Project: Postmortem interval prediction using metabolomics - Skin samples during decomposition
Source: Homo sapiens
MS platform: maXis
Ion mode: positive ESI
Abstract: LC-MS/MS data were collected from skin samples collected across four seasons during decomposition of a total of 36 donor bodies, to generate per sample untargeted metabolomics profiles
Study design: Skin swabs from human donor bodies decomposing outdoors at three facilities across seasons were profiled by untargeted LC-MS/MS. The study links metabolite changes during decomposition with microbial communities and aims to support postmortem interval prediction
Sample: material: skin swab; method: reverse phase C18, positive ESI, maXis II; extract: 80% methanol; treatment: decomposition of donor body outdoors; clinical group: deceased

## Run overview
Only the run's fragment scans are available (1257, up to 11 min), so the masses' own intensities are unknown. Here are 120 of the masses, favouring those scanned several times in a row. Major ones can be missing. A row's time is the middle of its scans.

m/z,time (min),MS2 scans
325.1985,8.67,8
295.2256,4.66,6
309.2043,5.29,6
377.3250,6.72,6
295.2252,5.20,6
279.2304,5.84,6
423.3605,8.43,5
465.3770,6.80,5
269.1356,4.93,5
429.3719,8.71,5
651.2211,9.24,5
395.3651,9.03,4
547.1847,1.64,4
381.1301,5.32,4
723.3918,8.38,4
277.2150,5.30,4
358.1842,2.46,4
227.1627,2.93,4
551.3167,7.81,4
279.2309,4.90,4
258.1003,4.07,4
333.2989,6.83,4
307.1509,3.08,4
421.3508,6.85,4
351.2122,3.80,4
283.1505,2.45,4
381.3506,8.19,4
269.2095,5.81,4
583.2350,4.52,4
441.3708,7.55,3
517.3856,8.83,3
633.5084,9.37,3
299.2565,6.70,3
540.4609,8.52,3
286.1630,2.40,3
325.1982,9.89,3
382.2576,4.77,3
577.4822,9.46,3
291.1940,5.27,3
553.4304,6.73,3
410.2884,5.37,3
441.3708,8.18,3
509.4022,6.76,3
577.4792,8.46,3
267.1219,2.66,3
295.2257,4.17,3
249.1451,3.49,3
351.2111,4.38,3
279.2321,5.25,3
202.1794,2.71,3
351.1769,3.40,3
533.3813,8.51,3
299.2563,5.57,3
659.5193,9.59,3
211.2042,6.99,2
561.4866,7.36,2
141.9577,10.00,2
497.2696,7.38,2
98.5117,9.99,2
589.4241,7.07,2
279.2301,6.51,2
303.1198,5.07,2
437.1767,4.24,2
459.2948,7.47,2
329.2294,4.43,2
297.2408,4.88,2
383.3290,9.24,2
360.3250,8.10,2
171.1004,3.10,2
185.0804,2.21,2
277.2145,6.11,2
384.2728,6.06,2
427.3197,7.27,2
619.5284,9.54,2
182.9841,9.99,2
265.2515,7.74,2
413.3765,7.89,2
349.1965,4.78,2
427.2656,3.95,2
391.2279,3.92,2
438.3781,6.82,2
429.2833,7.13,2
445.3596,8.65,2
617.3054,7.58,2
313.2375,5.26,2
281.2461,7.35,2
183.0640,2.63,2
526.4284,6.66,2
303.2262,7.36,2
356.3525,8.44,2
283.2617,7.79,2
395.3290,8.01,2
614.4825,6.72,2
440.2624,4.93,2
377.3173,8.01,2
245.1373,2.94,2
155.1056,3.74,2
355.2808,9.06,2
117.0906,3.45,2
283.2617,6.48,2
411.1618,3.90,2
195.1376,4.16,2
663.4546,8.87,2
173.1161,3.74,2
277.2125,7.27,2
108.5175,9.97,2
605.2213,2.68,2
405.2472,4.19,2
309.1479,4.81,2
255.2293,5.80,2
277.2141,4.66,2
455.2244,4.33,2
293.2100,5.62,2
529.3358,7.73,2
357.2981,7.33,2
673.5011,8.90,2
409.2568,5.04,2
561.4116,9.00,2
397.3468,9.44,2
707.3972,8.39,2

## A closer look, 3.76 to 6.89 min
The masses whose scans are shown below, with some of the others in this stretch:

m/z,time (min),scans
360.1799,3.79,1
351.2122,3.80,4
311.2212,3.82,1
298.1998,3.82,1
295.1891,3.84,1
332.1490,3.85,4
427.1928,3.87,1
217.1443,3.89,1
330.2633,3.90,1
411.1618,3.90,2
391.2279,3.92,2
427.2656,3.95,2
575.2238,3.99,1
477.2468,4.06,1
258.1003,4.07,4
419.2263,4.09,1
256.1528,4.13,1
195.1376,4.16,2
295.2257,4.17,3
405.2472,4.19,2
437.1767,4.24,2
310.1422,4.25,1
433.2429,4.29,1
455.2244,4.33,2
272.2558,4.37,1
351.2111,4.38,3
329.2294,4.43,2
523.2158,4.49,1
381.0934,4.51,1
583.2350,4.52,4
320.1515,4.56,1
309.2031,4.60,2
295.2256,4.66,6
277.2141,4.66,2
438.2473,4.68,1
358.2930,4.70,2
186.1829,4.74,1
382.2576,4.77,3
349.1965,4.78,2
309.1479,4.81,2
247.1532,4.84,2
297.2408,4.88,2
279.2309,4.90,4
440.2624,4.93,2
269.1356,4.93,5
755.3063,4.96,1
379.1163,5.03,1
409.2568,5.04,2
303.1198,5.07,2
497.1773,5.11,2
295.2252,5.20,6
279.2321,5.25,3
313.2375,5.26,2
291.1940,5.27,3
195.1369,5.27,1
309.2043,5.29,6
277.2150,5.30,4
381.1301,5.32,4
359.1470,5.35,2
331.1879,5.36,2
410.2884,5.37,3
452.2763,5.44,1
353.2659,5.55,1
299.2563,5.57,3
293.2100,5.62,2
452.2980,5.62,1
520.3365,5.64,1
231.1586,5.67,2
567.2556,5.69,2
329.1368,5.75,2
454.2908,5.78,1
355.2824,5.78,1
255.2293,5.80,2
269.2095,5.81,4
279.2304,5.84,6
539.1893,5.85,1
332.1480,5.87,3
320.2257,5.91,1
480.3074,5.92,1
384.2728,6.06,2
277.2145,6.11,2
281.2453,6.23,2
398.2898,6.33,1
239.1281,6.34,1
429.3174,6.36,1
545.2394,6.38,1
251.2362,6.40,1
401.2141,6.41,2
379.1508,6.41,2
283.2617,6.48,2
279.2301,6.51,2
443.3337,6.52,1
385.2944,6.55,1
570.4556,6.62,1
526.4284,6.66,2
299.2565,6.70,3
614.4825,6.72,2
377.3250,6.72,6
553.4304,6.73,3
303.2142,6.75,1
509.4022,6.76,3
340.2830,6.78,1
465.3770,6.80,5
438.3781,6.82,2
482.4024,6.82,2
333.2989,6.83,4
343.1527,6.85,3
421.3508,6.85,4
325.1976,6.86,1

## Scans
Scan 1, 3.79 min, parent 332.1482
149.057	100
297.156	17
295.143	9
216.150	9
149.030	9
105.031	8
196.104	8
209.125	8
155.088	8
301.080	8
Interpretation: Tentative composition C18H22NO5+. Some main peaks are unassigned, so the spectrum may be mixed.

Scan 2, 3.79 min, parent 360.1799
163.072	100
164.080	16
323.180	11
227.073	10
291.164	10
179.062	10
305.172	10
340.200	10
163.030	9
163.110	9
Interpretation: Tentative composition C20H26NO5+. Some main peaks are unassigned, so the spectrum may be mixed.

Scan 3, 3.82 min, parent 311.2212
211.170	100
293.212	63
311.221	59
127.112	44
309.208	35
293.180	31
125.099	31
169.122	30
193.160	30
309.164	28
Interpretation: Tentative composition C18H31O4+. Some main peaks are unassigned, so the spectrum may be mixed.

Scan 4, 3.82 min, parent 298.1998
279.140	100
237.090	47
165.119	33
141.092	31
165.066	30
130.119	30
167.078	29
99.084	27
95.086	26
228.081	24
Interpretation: Tentative composition C16H28NO4+. This scan alone may not settle the call. Some main peaks are unassigned, so the spectrum may be mixed.

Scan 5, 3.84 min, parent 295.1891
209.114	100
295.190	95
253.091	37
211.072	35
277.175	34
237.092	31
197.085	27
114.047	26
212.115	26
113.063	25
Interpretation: Tentative composition C17H27O4+. This scan alone may not settle the call. Some main peaks are unassigned, so the spectrum may be mixed.

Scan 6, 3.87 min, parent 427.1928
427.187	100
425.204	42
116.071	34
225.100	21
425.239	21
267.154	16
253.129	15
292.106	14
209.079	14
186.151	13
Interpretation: Low-mass fragments fit 116.071 C5H10NO2+. No formula scored well. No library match.

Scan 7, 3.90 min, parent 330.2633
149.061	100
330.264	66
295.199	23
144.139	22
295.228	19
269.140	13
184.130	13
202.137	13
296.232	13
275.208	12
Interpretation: Likely formula C18H35NO4 ([M+H]+, ion C18H36NO4+). This scan alone may not settle the call.
Peak assignments: 330.264 C18H36NO4+ precursor | 295.228 C18H31O3+ loss of H2O + NH3 | 149.061 C9H9O2+ | 144.139 C8H18NO+

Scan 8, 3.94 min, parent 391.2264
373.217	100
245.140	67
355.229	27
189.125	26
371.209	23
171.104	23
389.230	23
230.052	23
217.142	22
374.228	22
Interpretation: Mass differences fit H2O to 373.217. Tentative formulas, best first: C21H29F2N4O+, score 0.11. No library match.

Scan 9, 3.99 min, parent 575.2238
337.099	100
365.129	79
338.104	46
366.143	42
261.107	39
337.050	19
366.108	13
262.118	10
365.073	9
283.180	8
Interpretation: Likely formula C31H36O9 ([M+Na]+, ion C31H36NaO9+).

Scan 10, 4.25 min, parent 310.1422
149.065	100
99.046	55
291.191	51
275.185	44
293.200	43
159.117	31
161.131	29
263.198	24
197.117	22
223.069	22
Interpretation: Low-mass fragments fit 159.117 C12H15+, 99.046 C5H7O2+. No formula scored well. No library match.

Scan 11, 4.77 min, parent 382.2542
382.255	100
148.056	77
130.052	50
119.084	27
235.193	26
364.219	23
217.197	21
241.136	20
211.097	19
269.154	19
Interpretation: Tentative composition C21H36NO5+. This scan alone may not settle the call. Some main peaks are unassigned, so the spectrum may be mixed.

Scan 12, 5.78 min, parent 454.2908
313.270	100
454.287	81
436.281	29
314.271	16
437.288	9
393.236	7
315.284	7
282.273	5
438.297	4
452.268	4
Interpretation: Fragments are those of a lysophosphatidylethanolamine. Mass fits LPE 16:0, C21H44NO7P, as [M+H]+.
Peak assignments: 436.281 C21H43NO6P+ loss of H2O | 313.270 C19H37O3+

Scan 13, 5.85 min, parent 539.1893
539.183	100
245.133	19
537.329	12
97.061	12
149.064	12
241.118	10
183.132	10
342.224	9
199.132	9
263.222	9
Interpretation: Likely formula C27H32O10 ([M+Na]+, ion C27H32NaO10+). Class: Benzene and substituted derivatives. Another ion of the same compound would help confirm this.
Peak assignments: 539.183 C27H32NaO10+ precursor | 241.118 C14H18NaO2+ | 97.061 C4H10NaO+

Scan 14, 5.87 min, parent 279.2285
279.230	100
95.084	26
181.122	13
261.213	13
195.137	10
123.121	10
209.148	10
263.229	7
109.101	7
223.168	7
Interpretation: The ion is C18H31O2+. This scan alone may not settle the call.

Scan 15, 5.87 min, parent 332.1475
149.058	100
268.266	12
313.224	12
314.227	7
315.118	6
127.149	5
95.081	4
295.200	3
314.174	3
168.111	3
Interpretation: Tentative composition C18H22NO5+.
Peak assignments: 149.058 C9H9O2+

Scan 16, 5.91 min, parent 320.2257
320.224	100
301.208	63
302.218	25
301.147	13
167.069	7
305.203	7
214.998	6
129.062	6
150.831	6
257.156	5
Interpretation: Tentative composition C20H31O3+. The selected precursor is its M+1 isotope peak.

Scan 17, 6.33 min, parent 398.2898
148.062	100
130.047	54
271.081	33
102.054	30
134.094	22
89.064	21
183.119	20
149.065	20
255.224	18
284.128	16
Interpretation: Low-mass fragments fit 102.054 C4H8NO2+. No formula scored well. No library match.

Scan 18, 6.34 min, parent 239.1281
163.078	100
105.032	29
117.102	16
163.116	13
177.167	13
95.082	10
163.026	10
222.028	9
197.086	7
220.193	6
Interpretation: The ion is C13H19O4+. This scan alone may not settle the call. Some main peaks are unassigned, so the spectrum may be mixed.

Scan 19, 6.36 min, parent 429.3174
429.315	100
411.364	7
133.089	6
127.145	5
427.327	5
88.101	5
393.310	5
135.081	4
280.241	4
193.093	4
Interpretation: Tentative composition C22H46NaO6+. Another ion of the same compound would help confirm this.

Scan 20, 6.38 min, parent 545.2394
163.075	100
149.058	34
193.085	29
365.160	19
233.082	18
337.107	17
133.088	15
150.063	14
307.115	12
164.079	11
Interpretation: Likely formula C29H36O10 ([M+H]+, ion C29H37O10+). Another ion of the same compound would help confirm this.
Peak assignments: 365.160 C19H25O7+ | 337.107 C20H17O5+ | 307.115 C16H19O6+ | 233.082 C13H13O4+ | 193.085 C11H13O3+ | 163.075 C10H11O2+ | 133.088 C6H13O3+

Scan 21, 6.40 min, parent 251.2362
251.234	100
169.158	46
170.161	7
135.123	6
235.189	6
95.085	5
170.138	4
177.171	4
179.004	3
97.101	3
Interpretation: Tentative composition C17H31O+.
Peak assignments: 251.234 C17H31O+ precursor | 169.158 C11H21O+ loss of C6H10 | 97.101 C7H13+ | 95.085 C7H11+
Chance of each structure for C17H30O [M+H]+: 12-(2-Cyclopenten-1-yl)-2-dodecanone, CC(=O)CCCCCCCCCCC1C=CCC1: 0.06 | 6-cyclohexyl-6-ethyl-2-methyloct-1-en-3-one, C=C(C)C(=O)CCC(CC)(CC)C1CCCCC1: 0.04 | 2,4-dicyclohexylpentan-3-one, CC(C(=O)C(C)C1CCCCC1)C1CCCCC1: 0.03 | other: 0.87

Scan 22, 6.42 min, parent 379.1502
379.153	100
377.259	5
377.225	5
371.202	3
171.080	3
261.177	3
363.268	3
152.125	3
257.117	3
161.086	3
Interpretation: The ion is C21H24NaO5+. Another ion of the same compound would help confirm this.

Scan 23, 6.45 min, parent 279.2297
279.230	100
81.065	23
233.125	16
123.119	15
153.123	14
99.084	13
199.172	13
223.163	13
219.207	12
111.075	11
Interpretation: The ion is C18H31O2+. This scan alone may not settle the call.

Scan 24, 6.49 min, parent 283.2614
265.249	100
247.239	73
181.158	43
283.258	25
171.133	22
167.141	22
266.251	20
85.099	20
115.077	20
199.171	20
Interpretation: The ion is C18H35O2+.

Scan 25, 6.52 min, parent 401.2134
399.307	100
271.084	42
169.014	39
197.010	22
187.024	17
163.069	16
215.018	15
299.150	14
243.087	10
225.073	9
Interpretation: Tentative composition C20H33O8+. This scan alone may not settle the call.
Peak assignments: 299.150 C15H23O6+ | 271.084 C12H15O7+ | 243.087 C11H15O6+ | 215.018 C8H7O7+ | 197.010 C8H5O6+ | 187.024 C7H7O6+ | 169.014 C7H5O5+

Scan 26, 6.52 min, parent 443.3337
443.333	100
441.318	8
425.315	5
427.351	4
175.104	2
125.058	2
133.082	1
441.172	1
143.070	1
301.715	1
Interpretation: Tentative composition C23H48NaO6+. Another ion of the same compound would help confirm this.

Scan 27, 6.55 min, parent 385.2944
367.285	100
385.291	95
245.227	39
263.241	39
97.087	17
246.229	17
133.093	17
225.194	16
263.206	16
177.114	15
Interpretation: Tentative composition C22H41O5+. This scan alone may not settle the call. Some main peaks are unassigned, so the spectrum may be mixed.

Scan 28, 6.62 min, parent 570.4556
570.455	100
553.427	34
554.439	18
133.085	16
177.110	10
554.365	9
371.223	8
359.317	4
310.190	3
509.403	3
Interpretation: Likely formula C29H60O9 ([M+NH4]+, ion C29H64NO9+). Class: Organooxygen compounds. This scan alone may not settle the call.
Peak assignments: 570.455 C29H64NO9+ precursor | 553.427 C29H61O9+ loss of NH3 | 509.403 C27H57O8+ loss of C2H7NO | 177.110 C8H17O4+ | 133.085 C6H13O3+
Chance of each structure for C29H60O9 [M+NH4]+: CCCCCCCCCCCCCOCCOCCOCCOCCOCCOCCOCCOCCO: 0.27 | CC(C)CCCCCCCCCCOCCOCCOCCOCCOCCOCCOCCOCCO: 0.06 | other: 0.67

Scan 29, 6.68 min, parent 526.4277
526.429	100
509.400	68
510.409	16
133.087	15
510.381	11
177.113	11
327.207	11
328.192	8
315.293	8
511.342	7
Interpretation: Likely formula C27H56O8 ([M+NH4]+, ion C27H60NO8+). This scan alone may not settle the call.
Peak assignments: 526.429 C27H60NO8+ precursor | 509.400 C27H57O8+ loss of NH3
Chance of each structure for C27H56O8 [M+NH4]+: CCCCCCCCCCCCCOCCOCCOCCOCCOCCOCCOCCO: 0.16 | CC(C)CCCCCCCCCCOCCOCCOCCOCCOCCOCCOCCO: 0.12 | other: 0.72

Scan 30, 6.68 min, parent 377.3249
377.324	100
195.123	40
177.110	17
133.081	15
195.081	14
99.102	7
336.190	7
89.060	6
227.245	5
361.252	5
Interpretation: Likely formula C21H44O5 ([M+H]+, ion C21H45O5+).

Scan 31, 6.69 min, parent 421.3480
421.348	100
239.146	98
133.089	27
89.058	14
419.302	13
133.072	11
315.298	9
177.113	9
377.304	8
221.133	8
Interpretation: Likely formula C23H48O6 ([M+H]+, ion C23H49O6+). This scan alone may not settle the call.
Peak assignments: 421.348 C23H49O6+ precursor | 239.146 C10H23O6+
Chance of each structure for C23H48O6 [M+H]+: 2-[2-[2-[2-(2-tridecoxyethoxy)ethoxy]ethoxy]ethoxy]ethanol, CCCCCCCCCCCCCOCCOCCOCCOCCOCCO: 0.31 | CCCCCCCOCCOCCOCCOCCOCCOCCCCCC: 0.05 | CCCCCCCCOCCOCCOCCOCCOCCOCCCCC: 0.04 | CCC(CCCCCCOCCOCCOCCOCCOCCO)CC(C)C: 0.03 | other: 0.57

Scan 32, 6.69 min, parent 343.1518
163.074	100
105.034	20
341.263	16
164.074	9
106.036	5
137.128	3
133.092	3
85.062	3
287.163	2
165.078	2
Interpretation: [M+H]+ of C20H22O5; best candidate, uncertain: Di(propylene glycol) dibenzoate, CC(COCC(C)OC(=O)c1ccccc1)OC(=O)c1ccccc1. This scan alone may not settle the call.
Peak assignments: 163.074 C10H11O2+ | 105.034 C7H5O+
Chance of each structure for C20H22O5 [M+H]+: Di(propylene glycol) dibenzoate, CC(COCC(C)OC(=O)c1ccccc1)OC(=O)c1ccccc1: 0.59 | 2-(2-benzoyloxypropoxy)propyl benzoate, CC(COC(=O)c1ccccc1)OCC(C)OC(=O)c1ccccc1: 0.06 | 3-(3-benzoyloxypropoxy)propyl benzoate, O=C(OCCCOCCCOC(=O)c1ccccc1)c1ccccc1: 0.06 | other: 0.29

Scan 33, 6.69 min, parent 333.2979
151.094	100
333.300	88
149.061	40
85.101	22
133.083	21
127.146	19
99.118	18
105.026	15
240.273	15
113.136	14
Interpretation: Likely formula C19H40O4 ([M+H]+, ion C19H41O4+).

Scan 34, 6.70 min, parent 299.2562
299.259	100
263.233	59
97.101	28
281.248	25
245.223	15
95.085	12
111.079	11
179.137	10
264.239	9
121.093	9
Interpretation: The ion is C18H35O3+.

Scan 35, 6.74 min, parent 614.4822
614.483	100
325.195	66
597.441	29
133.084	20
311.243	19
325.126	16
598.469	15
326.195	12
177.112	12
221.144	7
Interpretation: Tentative composition C31H68NO10+. This scan alone may not settle the call.

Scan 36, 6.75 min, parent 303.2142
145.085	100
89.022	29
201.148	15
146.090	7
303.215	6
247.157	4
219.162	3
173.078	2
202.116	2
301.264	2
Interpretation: Likely dibutyl 2-butoxybutanedioate, CCCCOC(=O)CC(OCCCC)C(=O)OCCCC (C16H30O5, [M+H]+).
Peak assignments: 303.215 C16H31O5+ precursor | 201.148 C11H21O3+ | 145.085 C7H13O3+ | 89.022 C3H5O3+
Chance of each structure for C16H30O5 [M+H]+: dibutyl 2-butoxybutanedioate, CCCCOC(=O)CC(OCCCC)C(=O)OCCCC: 0.72 | bis(2-methylpropyl) 2-(2-methylpropoxy)butanedioate, CC(C)COC(=O)CC(OCC(C)C)C(=O)OCC(C)C: 0.03 | other: 0.25

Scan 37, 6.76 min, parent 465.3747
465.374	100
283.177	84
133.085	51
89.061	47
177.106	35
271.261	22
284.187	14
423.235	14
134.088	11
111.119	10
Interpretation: Likely formula C25H52O7 ([M+H]+, ion C25H53O7+). This scan alone may not settle the call.
Peak assignments: 465.374 C25H53O7+ precursor | 283.177 C12H27O7+ | 271.261 C17H35O2+
Chance of each structure for C25H52O7 [M+H]+: CCCCCCCCCCCCCOCCOCCOCCOCCOCCOCCO: 0.26 | CCCCCCCC(CCCCC)OCCOCCOCCOCCOCCOCCO: 0.05 | CCCCCCCCC(CCCC)OCCOCCOCCOCCOCCOCCO: 0.04 | CCCCCCC(CCCCC)COCCOCCOCCOCCOCCOCCO: 0.04 | CC(C)CCCCCCCCCCOCCOCCOCCOCCOCCOCCO: 0.04 | other: 0.57

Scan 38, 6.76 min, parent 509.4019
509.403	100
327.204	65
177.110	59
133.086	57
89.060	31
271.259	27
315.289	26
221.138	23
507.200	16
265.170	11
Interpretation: Tentative composition C27H57O8+. This scan alone may not settle the call.
Peak assignments: 509.403 C27H57O8+ precursor | 327.204 C14H31O8+ | 315.289 C19H39O3+
Chance of each structure for C27H56O8 [M+H]+: CC(C)CCCCCCCCCCOCCOCCOCCOCCOCCOCCOCCO: 0.05 | CCCCCCCCCCCCCOCCOCCOCCOCCOCCOCCOCCO: 0.04 | CCCCCCCC(CCCCC)OCCOCCOCCOCCOCCOCCOCCO: 0.04 | CCCCCCCOCCOCCOCCOCCOCCOCCOCCOCCCCCC: 0.03 | CCCCCCCCC(CCCC)OCCOCCOCCOCCOCCOCCOCCO: 0.03 | other: 0.81

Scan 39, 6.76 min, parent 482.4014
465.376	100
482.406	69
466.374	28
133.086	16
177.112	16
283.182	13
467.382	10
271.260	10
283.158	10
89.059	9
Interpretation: Appears at about the same time as scan 37, and the two masses fit one molecule, C25H52O7, as [M+H]+ there and [M+NH4]+ here. So this ion is probably C25H56NO7+.
Peak assignments: 482.406 C25H56NO7+ precursor | 466.374 C24H52NO7+ loss of CH4 | 465.376 C25H53O7+ loss of NH3

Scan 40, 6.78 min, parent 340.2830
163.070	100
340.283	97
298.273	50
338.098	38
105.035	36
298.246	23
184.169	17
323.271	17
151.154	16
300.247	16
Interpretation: Tentative composition C20H38NO3+. This scan alone may not settle the call.

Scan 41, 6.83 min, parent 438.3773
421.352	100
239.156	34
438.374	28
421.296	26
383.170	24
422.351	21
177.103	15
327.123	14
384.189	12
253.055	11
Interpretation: Elutes with scan 31, and the two masses fit one molecule, C23H48O6, as [M+H]+ there and [M+NH4]+ here. The ion is then C23H52NO6+.

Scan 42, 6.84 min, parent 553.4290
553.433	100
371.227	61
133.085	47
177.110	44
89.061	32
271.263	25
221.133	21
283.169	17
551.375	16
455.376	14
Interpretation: Tentative composition C29H61O9+.

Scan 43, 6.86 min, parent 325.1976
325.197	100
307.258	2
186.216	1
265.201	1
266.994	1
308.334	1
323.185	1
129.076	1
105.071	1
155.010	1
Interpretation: The ion is C16H30NaO5+. Another ion of the same compound would help confirm this.

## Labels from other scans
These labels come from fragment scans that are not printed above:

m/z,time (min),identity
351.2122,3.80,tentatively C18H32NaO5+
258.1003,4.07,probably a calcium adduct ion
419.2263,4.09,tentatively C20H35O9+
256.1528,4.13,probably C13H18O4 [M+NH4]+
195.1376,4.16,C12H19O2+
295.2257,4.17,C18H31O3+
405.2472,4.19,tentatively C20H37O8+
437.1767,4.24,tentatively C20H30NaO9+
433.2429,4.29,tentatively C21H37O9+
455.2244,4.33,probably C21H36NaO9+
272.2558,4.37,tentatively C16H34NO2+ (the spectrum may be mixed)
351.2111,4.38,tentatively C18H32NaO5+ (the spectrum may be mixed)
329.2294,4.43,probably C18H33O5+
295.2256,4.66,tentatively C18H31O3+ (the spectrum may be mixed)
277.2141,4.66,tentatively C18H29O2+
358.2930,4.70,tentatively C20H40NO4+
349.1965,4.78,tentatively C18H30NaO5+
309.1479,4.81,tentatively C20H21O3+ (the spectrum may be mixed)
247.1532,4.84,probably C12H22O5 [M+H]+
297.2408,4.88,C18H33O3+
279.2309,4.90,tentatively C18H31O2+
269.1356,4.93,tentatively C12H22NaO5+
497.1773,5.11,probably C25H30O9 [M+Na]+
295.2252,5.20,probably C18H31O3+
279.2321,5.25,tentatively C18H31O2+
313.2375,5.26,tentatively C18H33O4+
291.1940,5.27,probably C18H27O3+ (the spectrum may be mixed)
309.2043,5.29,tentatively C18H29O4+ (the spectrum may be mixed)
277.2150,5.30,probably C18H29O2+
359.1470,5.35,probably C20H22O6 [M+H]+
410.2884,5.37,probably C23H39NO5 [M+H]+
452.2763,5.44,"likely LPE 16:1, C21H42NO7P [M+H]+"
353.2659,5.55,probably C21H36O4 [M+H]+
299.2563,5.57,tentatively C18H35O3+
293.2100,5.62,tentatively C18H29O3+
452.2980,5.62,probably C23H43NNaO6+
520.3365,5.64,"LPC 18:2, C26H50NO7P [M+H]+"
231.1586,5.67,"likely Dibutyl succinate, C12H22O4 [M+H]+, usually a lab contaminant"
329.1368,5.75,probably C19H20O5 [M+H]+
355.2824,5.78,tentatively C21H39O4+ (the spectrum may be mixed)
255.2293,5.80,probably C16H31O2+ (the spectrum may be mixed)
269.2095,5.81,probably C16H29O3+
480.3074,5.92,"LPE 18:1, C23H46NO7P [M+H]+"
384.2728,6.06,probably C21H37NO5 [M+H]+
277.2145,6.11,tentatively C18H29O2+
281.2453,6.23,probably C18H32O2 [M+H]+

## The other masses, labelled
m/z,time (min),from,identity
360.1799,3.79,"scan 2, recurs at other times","tentatively C20H26NO5+ (the spectrum may be mixed) (perhaps background, or a peak's tail)"
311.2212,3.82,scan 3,tentatively C18H31O4+ (the spectrum may be mixed)
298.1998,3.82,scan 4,tentatively C16H28NO4+ (the spectrum may be mixed)
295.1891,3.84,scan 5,tentatively C17H27O4+ (the spectrum may be mixed)
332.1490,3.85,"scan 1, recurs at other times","tentatively C18H22NO5+ (the spectrum may be mixed) (perhaps background, or a peak's tail)"
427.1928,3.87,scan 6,unlabelled
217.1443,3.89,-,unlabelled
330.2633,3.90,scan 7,probably C18H35NO4 [M+H]+
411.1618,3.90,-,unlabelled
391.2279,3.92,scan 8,unlabelled
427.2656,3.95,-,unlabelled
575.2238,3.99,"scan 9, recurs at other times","probably C31H36O9 [M+Na]+ (perhaps background, or a peak's tail)"
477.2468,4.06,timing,probably [2M+H]+ of the molecule that gives 256.1528 (C13H18O4)
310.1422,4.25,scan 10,unlabelled
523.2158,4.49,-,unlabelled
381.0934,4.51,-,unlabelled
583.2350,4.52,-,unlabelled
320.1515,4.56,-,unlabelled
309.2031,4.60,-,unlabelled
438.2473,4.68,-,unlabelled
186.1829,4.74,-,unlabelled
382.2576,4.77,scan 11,tentatively C21H36NO5+ (the spectrum may be mixed)
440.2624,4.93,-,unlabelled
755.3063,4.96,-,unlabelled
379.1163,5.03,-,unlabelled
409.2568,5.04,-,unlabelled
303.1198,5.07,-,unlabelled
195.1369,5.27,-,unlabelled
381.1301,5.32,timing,probably [M+Na]+ of the molecule that gives 359.1470 (C20H22O6)
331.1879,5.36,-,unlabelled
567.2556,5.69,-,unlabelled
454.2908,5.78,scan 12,"LPE 16:0, C21H44NO7P [M+H]+"
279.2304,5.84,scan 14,probably C18H31O2+
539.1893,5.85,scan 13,probably C27H32O10 [M+Na]+
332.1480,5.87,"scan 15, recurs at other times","tentatively C18H22NO5+ (perhaps background, or a peak's tail)"
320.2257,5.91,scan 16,perhaps an isotope peak of C20H31O3+
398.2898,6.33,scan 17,unlabelled
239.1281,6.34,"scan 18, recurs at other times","probably C13H19O4+ (the spectrum may be mixed) (perhaps background, or a peak's tail)"
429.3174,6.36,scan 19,tentatively C22H46NaO6+
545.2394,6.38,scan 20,probably C29H36O10 [M+H]+
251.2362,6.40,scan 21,tentatively C17H31O+
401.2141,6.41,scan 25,tentatively C20H33O8+
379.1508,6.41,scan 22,probably C21H24NaO5+
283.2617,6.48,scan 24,probably C18H35O2+
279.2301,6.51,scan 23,probably C18H31O2+
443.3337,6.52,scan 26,tentatively C23H48NaO6+
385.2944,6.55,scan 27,tentatively C22H41O5+ (the spectrum may be mixed)
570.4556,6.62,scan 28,"probably C29H60O9 [M+NH4]+, in a PEG-type series, so probably a contaminant"
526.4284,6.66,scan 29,"probably C27H56O8 [M+NH4]+, in a PEG-type series, so probably a contaminant"
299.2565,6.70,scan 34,probably C18H35O3+
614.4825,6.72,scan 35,"tentatively C31H68NO10+, in a PEG-type series, so probably a contaminant"
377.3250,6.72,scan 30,"probably C21H44O5 [M+H]+, in a PEG-type series, so probably a contaminant"
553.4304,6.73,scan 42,"tentatively C29H61O9+, in a PEG-type series, so probably a contaminant"
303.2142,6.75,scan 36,"likely dibutyl 2-butoxybutanedioate, C16H30O5 [M+H]+, usually a lab contaminant"
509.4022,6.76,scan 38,"tentatively C27H57O8+, in a PEG-type series, so probably a contaminant"
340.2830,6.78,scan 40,tentatively C20H38NO3+
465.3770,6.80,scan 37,"probably C25H52O7 [M+H]+, in a PEG-type series, so probably a contaminant"
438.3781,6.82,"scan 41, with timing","probably [M+NH4]+ of the molecule that gives 421.3508 (C23H48O6), in a PEG-type series, so probably a contaminant"
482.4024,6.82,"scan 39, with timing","probably [M+NH4]+ of the molecule that gives 465.3770 (C25H52O7), in a PEG-type series, so probably a contaminant"
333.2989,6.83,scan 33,"probably C19H40O4 [M+H]+, in a PEG-type series, so probably a contaminant"
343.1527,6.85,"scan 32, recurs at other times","tentatively Di(propylene glycol) dibenzoate, C20H22O5 [M+H]+, usually a lab contaminant (perhaps background, or a peak's tail)"
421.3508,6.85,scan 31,"probably C23H48O6 [M+H]+, in a PEG-type series, so probably a contaminant"
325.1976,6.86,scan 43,probably C16H30NaO5+

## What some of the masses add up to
- At 4.13 min, 2 masses probably come from one molecule, C13H18O4: 256.1528 [M+NH4]+ and 477.2468 [2M+H]+.
- At 5.35 min, 2 masses probably come from one molecule, C20H22O6: 359.1470 [M+H]+ and 381.1301 [M+Na]+.
- At 6.80 min, 2 masses probably come from one molecule, C25H52O7, in a PEG-type series, so probably a contaminant: 465.3770 [M+H]+ and 482.4024 [M+NH4]+.
- At 6.85 min, 2 masses probably come from one molecule, C23H48O6, in a PEG-type series, so probably a contaminant: 421.3508 [M+H]+ and 438.3781 [M+NH4]+.